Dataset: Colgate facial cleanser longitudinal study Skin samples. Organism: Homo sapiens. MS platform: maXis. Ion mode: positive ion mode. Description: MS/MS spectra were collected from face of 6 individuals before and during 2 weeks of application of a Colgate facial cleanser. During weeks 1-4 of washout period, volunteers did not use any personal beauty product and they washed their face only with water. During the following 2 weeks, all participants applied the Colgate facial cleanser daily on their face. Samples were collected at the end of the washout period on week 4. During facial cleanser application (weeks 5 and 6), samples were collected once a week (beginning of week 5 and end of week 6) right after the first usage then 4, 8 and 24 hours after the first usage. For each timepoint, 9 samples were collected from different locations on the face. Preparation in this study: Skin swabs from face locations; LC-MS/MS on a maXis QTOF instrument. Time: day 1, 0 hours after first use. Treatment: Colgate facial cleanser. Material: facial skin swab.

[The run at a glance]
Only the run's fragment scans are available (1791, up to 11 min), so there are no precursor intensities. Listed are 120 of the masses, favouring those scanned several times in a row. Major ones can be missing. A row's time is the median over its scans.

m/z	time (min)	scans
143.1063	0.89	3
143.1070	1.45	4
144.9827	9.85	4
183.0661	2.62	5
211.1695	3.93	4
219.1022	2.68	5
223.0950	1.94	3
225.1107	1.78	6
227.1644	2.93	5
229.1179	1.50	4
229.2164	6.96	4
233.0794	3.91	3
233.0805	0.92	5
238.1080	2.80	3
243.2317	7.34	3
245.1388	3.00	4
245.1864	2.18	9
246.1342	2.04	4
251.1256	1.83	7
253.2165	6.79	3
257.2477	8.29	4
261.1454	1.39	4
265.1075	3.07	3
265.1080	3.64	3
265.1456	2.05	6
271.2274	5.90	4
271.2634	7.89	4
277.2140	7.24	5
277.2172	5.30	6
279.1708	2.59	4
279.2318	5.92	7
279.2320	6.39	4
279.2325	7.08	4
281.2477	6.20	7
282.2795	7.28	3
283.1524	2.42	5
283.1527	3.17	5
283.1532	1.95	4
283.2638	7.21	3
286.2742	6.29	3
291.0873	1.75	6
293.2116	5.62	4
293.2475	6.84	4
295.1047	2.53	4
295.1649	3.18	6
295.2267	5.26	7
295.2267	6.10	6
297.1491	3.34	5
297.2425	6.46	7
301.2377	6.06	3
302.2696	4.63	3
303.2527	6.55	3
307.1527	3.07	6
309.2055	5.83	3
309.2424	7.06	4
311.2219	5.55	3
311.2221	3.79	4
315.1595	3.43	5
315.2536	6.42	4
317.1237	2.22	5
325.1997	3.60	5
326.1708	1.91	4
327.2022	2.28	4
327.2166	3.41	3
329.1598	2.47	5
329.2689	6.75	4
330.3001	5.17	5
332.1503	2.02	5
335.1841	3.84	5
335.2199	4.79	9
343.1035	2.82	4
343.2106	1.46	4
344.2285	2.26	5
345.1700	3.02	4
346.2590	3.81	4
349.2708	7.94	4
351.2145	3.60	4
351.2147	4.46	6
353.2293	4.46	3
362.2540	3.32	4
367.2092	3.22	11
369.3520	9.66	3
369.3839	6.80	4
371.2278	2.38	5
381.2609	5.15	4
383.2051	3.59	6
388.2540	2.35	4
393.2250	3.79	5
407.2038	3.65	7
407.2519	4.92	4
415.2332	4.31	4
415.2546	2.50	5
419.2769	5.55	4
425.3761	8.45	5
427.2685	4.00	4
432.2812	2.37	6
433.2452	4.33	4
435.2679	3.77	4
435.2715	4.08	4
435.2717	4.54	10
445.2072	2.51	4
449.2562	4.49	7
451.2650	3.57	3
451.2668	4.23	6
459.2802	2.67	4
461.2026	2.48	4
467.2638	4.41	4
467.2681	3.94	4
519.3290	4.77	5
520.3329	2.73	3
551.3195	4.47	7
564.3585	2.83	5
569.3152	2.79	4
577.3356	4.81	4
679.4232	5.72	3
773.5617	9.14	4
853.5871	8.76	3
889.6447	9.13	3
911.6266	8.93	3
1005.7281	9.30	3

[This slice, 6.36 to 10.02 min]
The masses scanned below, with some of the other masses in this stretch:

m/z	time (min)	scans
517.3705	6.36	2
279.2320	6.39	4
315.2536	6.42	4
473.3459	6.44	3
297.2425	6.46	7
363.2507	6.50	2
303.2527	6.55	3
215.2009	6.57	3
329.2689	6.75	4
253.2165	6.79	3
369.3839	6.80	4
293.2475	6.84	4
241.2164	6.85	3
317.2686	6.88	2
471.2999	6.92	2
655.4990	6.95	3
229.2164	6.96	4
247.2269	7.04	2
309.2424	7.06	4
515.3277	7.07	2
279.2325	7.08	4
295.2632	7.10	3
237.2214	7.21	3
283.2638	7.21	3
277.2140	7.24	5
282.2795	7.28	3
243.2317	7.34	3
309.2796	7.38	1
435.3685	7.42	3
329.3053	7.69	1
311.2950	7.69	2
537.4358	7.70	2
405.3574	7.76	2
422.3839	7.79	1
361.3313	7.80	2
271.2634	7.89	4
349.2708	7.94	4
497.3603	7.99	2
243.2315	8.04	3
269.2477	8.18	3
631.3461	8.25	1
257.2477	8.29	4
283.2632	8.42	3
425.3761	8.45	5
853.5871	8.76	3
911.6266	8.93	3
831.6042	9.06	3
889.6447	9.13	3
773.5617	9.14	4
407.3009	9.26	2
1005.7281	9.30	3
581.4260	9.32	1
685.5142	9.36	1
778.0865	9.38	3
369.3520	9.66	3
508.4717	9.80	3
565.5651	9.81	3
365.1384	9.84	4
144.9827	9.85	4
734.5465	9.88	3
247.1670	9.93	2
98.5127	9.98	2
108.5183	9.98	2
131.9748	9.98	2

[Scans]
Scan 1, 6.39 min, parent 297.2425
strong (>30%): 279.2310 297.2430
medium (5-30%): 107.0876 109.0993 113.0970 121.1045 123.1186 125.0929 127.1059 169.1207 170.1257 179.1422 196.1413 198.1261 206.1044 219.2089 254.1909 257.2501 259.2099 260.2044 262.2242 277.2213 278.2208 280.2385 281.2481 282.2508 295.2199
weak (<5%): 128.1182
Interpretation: Ion formula C18H33O3+; adduct and structure open.
Fragment ions: 113.0970: C7H13O+; 169.1207: C10H17O2+; 179.1422: C12H19O+; 219.2089: C16H27+ (C2H6O3 lost); 279.2310: C18H31O2+ (H2O lost); 297.2430: C18H33O3+ (precursor)

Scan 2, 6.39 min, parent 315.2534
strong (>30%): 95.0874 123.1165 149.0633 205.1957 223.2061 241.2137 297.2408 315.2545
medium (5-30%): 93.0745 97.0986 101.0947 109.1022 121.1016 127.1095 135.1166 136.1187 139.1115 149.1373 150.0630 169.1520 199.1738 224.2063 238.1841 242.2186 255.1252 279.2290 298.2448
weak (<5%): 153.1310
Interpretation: Ion C18H35O4+, likely [M+H]+ of C18H34O4; structure open. Class: Glycerolipids.
Fragment ions: 101.0947: C6H13O+; 109.1022: C8H13+; 121.1016: C9H13+; 123.1165: C9H15+; 135.1166: C10H15+; 139.1115: C9H15O+; 205.1957: C15H25+; 223.2061: C15H27O+ (C3H8O3 lost); 297.2408: C18H33O3+ (H2O lost); 315.2545: C18H35O4+ (precursor)

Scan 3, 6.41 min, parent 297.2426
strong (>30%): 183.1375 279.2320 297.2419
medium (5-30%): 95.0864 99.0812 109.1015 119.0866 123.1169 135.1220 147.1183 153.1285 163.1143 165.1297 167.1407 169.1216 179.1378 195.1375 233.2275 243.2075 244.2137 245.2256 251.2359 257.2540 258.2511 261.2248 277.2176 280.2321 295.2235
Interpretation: Comes out with scan 2, and the two masses fit one molecule, C18H34O4, as [M+H]+ there and [M+H-H2O]+ here. So this ion is probably C18H33O3+.
Fragment ions: 95.0864: C7H11+; 99.0812: C6H11O+; 109.1015: C8H13+; 119.0866: C9H11+; 123.1169: C9H15+; 169.1216: C10H17O2+; 183.1375: C11H19O2+; 195.1375: C12H19O2+; 233.2275: C17H29+ (CH2O2 + H2O lost); 251.2359: C17H31O+ (CH2O2 lost); 279.2320: C18H31O2+ (H2O lost); 297.2419: C18H33O3+ (precursor)

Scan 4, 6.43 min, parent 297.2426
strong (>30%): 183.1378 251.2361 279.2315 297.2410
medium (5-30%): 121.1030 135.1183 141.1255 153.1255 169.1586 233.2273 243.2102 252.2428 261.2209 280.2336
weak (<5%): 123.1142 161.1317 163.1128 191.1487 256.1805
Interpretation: Comes out with scan 2, and together they fit one molecule, C18H34O4, as [M+H]+ there and [M+H-H2O]+ here. That would make the ion C18H33O3+.
Fragment ions: 161.1317: C12H17+; 163.1128: C11H15O+; 169.1586: C11H21O+; 183.1378: C11H19O2+; 233.2273: C17H29+ (CH2O2 + H2O lost); 243.2102: C18H27+ (3 H2O lost); 251.2361: C17H31O+ (CH2O2 lost); 261.2209: C18H29O+ (2 H2O lost); 279.2315: C18H31O2+ (H2O lost); 297.2410: C18H33O3+ (precursor)

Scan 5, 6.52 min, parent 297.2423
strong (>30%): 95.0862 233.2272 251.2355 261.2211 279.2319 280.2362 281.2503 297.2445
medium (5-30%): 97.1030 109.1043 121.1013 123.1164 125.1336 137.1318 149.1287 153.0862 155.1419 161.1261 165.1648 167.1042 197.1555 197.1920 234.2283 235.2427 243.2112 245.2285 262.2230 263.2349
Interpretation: Elutes with scan 2, and together they fit one molecule, C18H34O4, as [M+H]+ there and [M+H-H2O]+ here. The ion is then C18H33O3+.
Fragment ions: 95.0862: C7H11+; 121.1013: C9H13+; 123.1164: C9H15+; 125.1336: C9H17+; 137.1318: C10H17+; 155.1419: C10H19O+; 165.1648: C12H21+; 233.2272: C17H29+ (CH2O2 + H2O lost); 235.2427: C17H31+ (CH2O3 lost); 243.2112: C18H27+ (3 H2O lost); 251.2355: C17H31O+ (CH2O2 lost); 261.2211: C18H29O+ (2 H2O lost); 279.2319: C18H31O2+ (H2O lost); 297.2445: C18H33O3+ (precursor)

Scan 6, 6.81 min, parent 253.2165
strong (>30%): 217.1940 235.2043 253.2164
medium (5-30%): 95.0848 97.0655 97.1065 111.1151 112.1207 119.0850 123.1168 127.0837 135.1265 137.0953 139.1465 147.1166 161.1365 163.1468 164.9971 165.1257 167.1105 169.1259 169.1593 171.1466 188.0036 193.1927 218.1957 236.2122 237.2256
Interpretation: Ion formula C16H29O2+; adduct and structure open.
Fragment ions: 95.0848: C7H11+; 97.0655: C6H9O+; 119.0850: C9H11+; 123.1168: C9H15+; 137.0953: C9H13O+; 163.1468: C12H19+ (C4H10O2 lost); 169.1593: C11H21O+ (C5H8O lost); 217.1940: C16H25+ (2 H2O lost); 235.2043: C16H27O+ (H2O lost); 253.2164: C16H29O2+ (precursor)

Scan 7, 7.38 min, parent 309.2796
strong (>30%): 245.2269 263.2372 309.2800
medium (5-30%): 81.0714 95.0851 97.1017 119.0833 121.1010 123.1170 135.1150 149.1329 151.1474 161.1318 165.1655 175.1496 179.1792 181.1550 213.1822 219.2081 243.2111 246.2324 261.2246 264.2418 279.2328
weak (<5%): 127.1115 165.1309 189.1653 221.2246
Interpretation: Ion C20H37O2+, likely [M+H]+ of C20H36O2; structure open. Class: Fatty Acyls.
Fragment ions: 95.0851: C7H11+; 97.1017: C7H13+; 121.1010: C9H13+; 123.1170: C9H15+; 127.1115: C8H15O+; 149.1329: C11H17+; 151.1474: C11H19+; 161.1318: C12H17+; 179.1792: C13H23+; 221.2246: C16H29+ (C4H8O2 lost); 243.2111: C18H27+; 245.2269: C18H29+; 263.2372: C18H31O+ (C2H6O lost); 279.2328: C18H31O2+ (C2H6 lost); 309.2800: C20H37O2+ (precursor)

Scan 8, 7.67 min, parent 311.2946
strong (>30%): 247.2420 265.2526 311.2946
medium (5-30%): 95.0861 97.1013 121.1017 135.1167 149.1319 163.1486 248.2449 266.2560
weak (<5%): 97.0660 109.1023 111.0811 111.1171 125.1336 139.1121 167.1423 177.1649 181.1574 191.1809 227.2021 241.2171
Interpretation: Ion formula C20H39O2+; adduct and structure open. Class: Fatty Acyls. Possibly formed in the source.
Fragment ions: 95.0861: C7H11+; 97.0660: C6H9O+; 97.1013: C7H13+; 109.1023: C8H13+; 111.0811: C7H11O+; 111.1171: C8H15+; 121.1017: C9H13+; 135.1167: C10H15+; 139.1121: C9H15O+; 149.1319: C11H17+; 163.1486: C12H19+; 167.1423: C11H19O+; 181.1574: C12H21O+; 241.2171: C15H29O2+ (C5H10 lost); 247.2420: C18H31+; 265.2526: C18H33O+ (C2H6O lost); 311.2946: C20H39O2+ (precursor)

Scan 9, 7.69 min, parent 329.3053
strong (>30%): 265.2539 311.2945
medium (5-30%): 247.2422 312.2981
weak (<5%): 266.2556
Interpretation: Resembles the [M+H]+ spectrum of Methyl 12-hydroxyoctadecanoate (CCCCCCC(O)CCCCCCCCCCC(=O)OC, m/z 315.2894); the precursor differs by +CH2. So [M+H]+ of C20H40O3. Reads as one more CH2 (methylated form or homolog). Treat the relationship as a lead only.
Fragment ions: 247.2422: C18H31+; 265.2539: C18H33O+; 311.2945: C20H39O2+ (H2O lost)

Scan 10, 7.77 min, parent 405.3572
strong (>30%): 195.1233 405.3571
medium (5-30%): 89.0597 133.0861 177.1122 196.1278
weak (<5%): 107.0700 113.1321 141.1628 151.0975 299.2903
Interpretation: [M+H]+ of C23H48O5; a weak lead is 2-[2-[2-(2-pentadecoxyethoxy)ethoxy]ethoxy]ethanol, CCCCCCCCCCCCCCCOCCOCCOCCOCCO or something close to it. Class: Organooxygen compounds.
Fragment ions: 107.0700: C4H11O3+; 113.1321: C8H17+; 141.1628: C10H21+; 151.0975: C6H15O4+; 195.1233: C8H19O5+; 405.3571: C23H49O5+ (precursor)

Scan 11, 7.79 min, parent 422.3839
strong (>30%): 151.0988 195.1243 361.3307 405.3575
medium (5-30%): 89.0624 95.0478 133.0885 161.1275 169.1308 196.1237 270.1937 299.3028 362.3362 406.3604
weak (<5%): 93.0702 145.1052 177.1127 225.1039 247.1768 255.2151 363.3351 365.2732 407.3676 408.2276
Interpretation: Appears at about the same time as scan 10, and together they fit one molecule, C23H48O5, as [M+H]+ there and [M+NH4]+ here. That would make the ion C23H52NO5+.
Fragment ions: 93.0702: C7H9+; 95.0478: C6H7O+; 361.3307: C21H45O4+ (C2H7NO lost); 405.3575: C23H49O5+ (NH3 lost)
Chance of each structure for C23H48O5 [M+NH4]+: 2-[2-[2-(2-pentadecoxyethoxy)ethoxy]ethoxy]ethanol, CCCCCCCCCCCCCCCOCCOCCOCCOCCO (0.46); CC(C)CCCC(C)CCCC(C)CCOCCOCCOCCOCCO (0.03); something else (0.51)

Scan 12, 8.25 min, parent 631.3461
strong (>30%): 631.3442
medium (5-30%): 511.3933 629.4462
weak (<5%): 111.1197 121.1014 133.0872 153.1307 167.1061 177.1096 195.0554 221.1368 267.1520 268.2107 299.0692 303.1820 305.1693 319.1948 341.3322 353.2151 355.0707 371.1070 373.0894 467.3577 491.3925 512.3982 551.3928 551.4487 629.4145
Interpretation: Mass differences fit SO3 to 551.3928. Small ions: 121.1014 C9H13+.

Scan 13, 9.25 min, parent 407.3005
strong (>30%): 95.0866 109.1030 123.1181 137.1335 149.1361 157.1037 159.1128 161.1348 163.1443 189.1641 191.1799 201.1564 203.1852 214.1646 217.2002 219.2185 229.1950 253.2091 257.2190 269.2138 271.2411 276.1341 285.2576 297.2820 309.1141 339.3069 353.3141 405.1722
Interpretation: Small ions: 137.1335 C10H17+, 95.0866 C7H11+.

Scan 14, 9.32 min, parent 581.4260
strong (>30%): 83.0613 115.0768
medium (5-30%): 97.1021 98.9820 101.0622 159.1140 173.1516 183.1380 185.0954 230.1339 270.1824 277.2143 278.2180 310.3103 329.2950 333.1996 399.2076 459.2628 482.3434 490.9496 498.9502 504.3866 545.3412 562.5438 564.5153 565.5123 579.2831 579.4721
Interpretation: Small ions: 97.1021 C7H13+, 83.0613 C4H7N2+.

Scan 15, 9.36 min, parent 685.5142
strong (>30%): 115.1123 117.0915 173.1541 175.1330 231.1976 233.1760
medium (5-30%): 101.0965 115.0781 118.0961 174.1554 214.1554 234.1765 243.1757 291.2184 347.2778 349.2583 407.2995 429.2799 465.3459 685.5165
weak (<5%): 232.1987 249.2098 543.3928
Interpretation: Small ions: 117.0915 C6H13O2+, 115.1123 C7H15O+.

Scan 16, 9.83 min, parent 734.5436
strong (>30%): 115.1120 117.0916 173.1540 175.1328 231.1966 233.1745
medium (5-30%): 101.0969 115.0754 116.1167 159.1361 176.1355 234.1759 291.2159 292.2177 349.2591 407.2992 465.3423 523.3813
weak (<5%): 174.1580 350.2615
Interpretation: Small ions: 117.0916 C6H13O2+, 101.0969 C6H13O+.

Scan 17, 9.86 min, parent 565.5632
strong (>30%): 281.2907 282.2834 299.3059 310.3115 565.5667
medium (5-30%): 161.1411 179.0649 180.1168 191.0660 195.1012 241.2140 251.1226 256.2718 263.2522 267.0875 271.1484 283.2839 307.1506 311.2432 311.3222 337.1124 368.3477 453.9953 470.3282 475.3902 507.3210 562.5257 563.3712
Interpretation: Best ion formula, uncertain: C36H73N2O2+. Much of the strong signal is not assigned to this ion.

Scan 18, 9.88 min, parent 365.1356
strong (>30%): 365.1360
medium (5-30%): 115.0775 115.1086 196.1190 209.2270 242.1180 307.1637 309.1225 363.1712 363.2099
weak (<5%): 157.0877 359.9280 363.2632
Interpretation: Best ion formula, uncertain: C20H22NaO5+. Another ion of the same compound would help confirm this.

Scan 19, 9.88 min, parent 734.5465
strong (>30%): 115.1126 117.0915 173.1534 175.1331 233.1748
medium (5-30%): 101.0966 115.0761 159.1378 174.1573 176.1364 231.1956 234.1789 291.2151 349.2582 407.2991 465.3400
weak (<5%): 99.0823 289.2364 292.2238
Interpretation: Small ions: 115.1126 C7H15O+, 115.0761 C6H11O2+.

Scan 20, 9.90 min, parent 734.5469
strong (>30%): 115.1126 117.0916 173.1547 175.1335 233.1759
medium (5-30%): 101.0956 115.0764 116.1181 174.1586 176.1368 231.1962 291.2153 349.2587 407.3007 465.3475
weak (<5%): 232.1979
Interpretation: Small ions: 173.1547 C10H21O2+, 117.0916 C6H13O2+, 115.1126 C7H15O+, 115.0764 C6H11O2+.

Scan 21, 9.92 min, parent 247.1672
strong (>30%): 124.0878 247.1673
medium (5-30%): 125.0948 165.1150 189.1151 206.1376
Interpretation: Best ion formula, uncertain: C12H19N6+.
Fragment ions: 124.0878: C6H10N3+; 247.1673: C12H19N6+ (precursor)

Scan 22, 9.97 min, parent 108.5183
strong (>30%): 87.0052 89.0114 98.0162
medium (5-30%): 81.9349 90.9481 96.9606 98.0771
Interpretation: Likely inorganic or metal-containing ion. A better scan would help confirm this.

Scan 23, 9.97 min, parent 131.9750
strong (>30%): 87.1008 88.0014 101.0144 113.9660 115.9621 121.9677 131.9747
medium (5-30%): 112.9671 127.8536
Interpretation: Likely iron adduct ion: FeC2H6NO2+. A better scan would help confirm this.

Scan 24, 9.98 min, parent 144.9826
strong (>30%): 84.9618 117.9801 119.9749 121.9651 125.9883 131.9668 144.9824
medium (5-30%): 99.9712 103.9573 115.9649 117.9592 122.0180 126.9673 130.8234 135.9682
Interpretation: Best ion formula, uncertain: C5H2N2NaS+. A better scan would help confirm this. Much of the strong signal is not assigned to this ion.

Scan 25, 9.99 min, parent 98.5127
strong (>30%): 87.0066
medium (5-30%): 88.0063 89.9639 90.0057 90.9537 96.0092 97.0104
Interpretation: No annotation.

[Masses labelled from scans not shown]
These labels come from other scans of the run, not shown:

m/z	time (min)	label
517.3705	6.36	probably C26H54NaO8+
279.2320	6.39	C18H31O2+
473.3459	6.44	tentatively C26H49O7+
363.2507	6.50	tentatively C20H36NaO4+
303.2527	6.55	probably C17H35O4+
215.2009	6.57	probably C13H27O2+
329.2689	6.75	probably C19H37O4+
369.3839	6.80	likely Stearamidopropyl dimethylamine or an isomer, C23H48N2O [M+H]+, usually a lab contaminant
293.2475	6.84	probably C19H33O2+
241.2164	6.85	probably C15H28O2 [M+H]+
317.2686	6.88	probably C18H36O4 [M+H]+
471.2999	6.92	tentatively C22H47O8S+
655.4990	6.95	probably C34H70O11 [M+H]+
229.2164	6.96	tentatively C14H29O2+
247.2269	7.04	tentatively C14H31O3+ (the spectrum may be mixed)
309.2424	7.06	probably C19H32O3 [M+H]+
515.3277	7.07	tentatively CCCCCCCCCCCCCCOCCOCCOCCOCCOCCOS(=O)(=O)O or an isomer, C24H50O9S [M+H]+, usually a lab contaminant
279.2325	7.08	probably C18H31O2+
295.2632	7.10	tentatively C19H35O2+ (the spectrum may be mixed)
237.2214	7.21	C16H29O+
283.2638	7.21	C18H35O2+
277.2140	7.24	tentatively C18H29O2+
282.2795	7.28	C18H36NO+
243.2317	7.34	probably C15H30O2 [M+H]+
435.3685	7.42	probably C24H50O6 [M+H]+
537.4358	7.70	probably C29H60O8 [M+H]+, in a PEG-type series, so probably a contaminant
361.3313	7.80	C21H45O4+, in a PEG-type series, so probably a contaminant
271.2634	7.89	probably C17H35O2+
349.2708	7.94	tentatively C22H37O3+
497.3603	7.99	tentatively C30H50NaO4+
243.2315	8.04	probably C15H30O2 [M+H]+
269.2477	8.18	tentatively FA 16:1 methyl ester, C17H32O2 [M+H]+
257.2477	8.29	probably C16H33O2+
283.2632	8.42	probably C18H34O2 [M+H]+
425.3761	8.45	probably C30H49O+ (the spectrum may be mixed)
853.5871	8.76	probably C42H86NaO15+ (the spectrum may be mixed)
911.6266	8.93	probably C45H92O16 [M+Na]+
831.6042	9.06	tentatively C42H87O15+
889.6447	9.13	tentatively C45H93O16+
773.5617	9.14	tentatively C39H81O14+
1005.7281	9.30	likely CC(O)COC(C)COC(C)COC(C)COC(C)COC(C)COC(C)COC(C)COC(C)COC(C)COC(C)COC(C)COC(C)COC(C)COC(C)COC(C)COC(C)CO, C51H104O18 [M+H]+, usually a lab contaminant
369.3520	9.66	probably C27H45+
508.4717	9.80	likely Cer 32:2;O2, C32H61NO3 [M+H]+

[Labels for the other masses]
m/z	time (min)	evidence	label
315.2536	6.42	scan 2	probably C18H34O4 [M+H]+
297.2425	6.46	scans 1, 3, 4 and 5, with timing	probably [M+H-H2O]+ of the molecule that gives 315.2536 (C18H34O4)
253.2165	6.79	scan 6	C16H29O2+
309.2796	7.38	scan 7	probably C20H36O2 [M+H]+
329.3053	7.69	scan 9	probably C20H40O3 [M+H]+
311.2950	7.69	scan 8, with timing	probably [M+H-H2O]+ of the molecule that gives 329.3053 (C20H40O3)
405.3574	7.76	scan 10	tentatively 2-[2-[2-(2-pentadecoxyethoxy)ethoxy]ethoxy]ethanol or an isomer, C23H48O5 [M+H]+, usually a lab contaminant
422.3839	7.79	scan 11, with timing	probably [M+NH4]+ of the molecule that gives 405.3574 (C23H48O5), usually a lab contaminant
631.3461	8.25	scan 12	unknown
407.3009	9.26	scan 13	unknown
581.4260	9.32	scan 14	unknown
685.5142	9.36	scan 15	unknown
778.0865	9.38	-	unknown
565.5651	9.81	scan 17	tentatively C36H73N2O2+ (the spectrum may be mixed)
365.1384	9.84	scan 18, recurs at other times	tentatively C20H22NaO5+ (perhaps background, or a peak's tail)
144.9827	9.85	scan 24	tentatively C5H2N2NaS+ (the spectrum may be mixed)
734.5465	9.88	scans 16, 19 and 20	unknown
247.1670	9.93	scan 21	tentatively C12H19N6+
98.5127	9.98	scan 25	unknown
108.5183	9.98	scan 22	probably an inorganic or metal-containing ion
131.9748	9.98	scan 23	probably an iron adduct ion

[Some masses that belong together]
- At 6.42 min, 2 masses probably come from one molecule, C18H34O4: 315.2536 [M+H]+ and 297.2425 [M+H-H2O]+.
- At 7.69 min, 2 masses probably come from one molecule, C20H40O3: 329.3053 [M+H]+ and 311.2950 [M+H-H2O]+.
- At 7.76 min, 2 masses probably come from one molecule, tentatively 2-[2-[2-(2-pentadecoxyethoxy)ethoxy]ethoxy]ethanol or an isomer (C23H48O5), usually a lab contaminant: 405.3574 [M+H]+ and 422.3839 [M+NH4]+.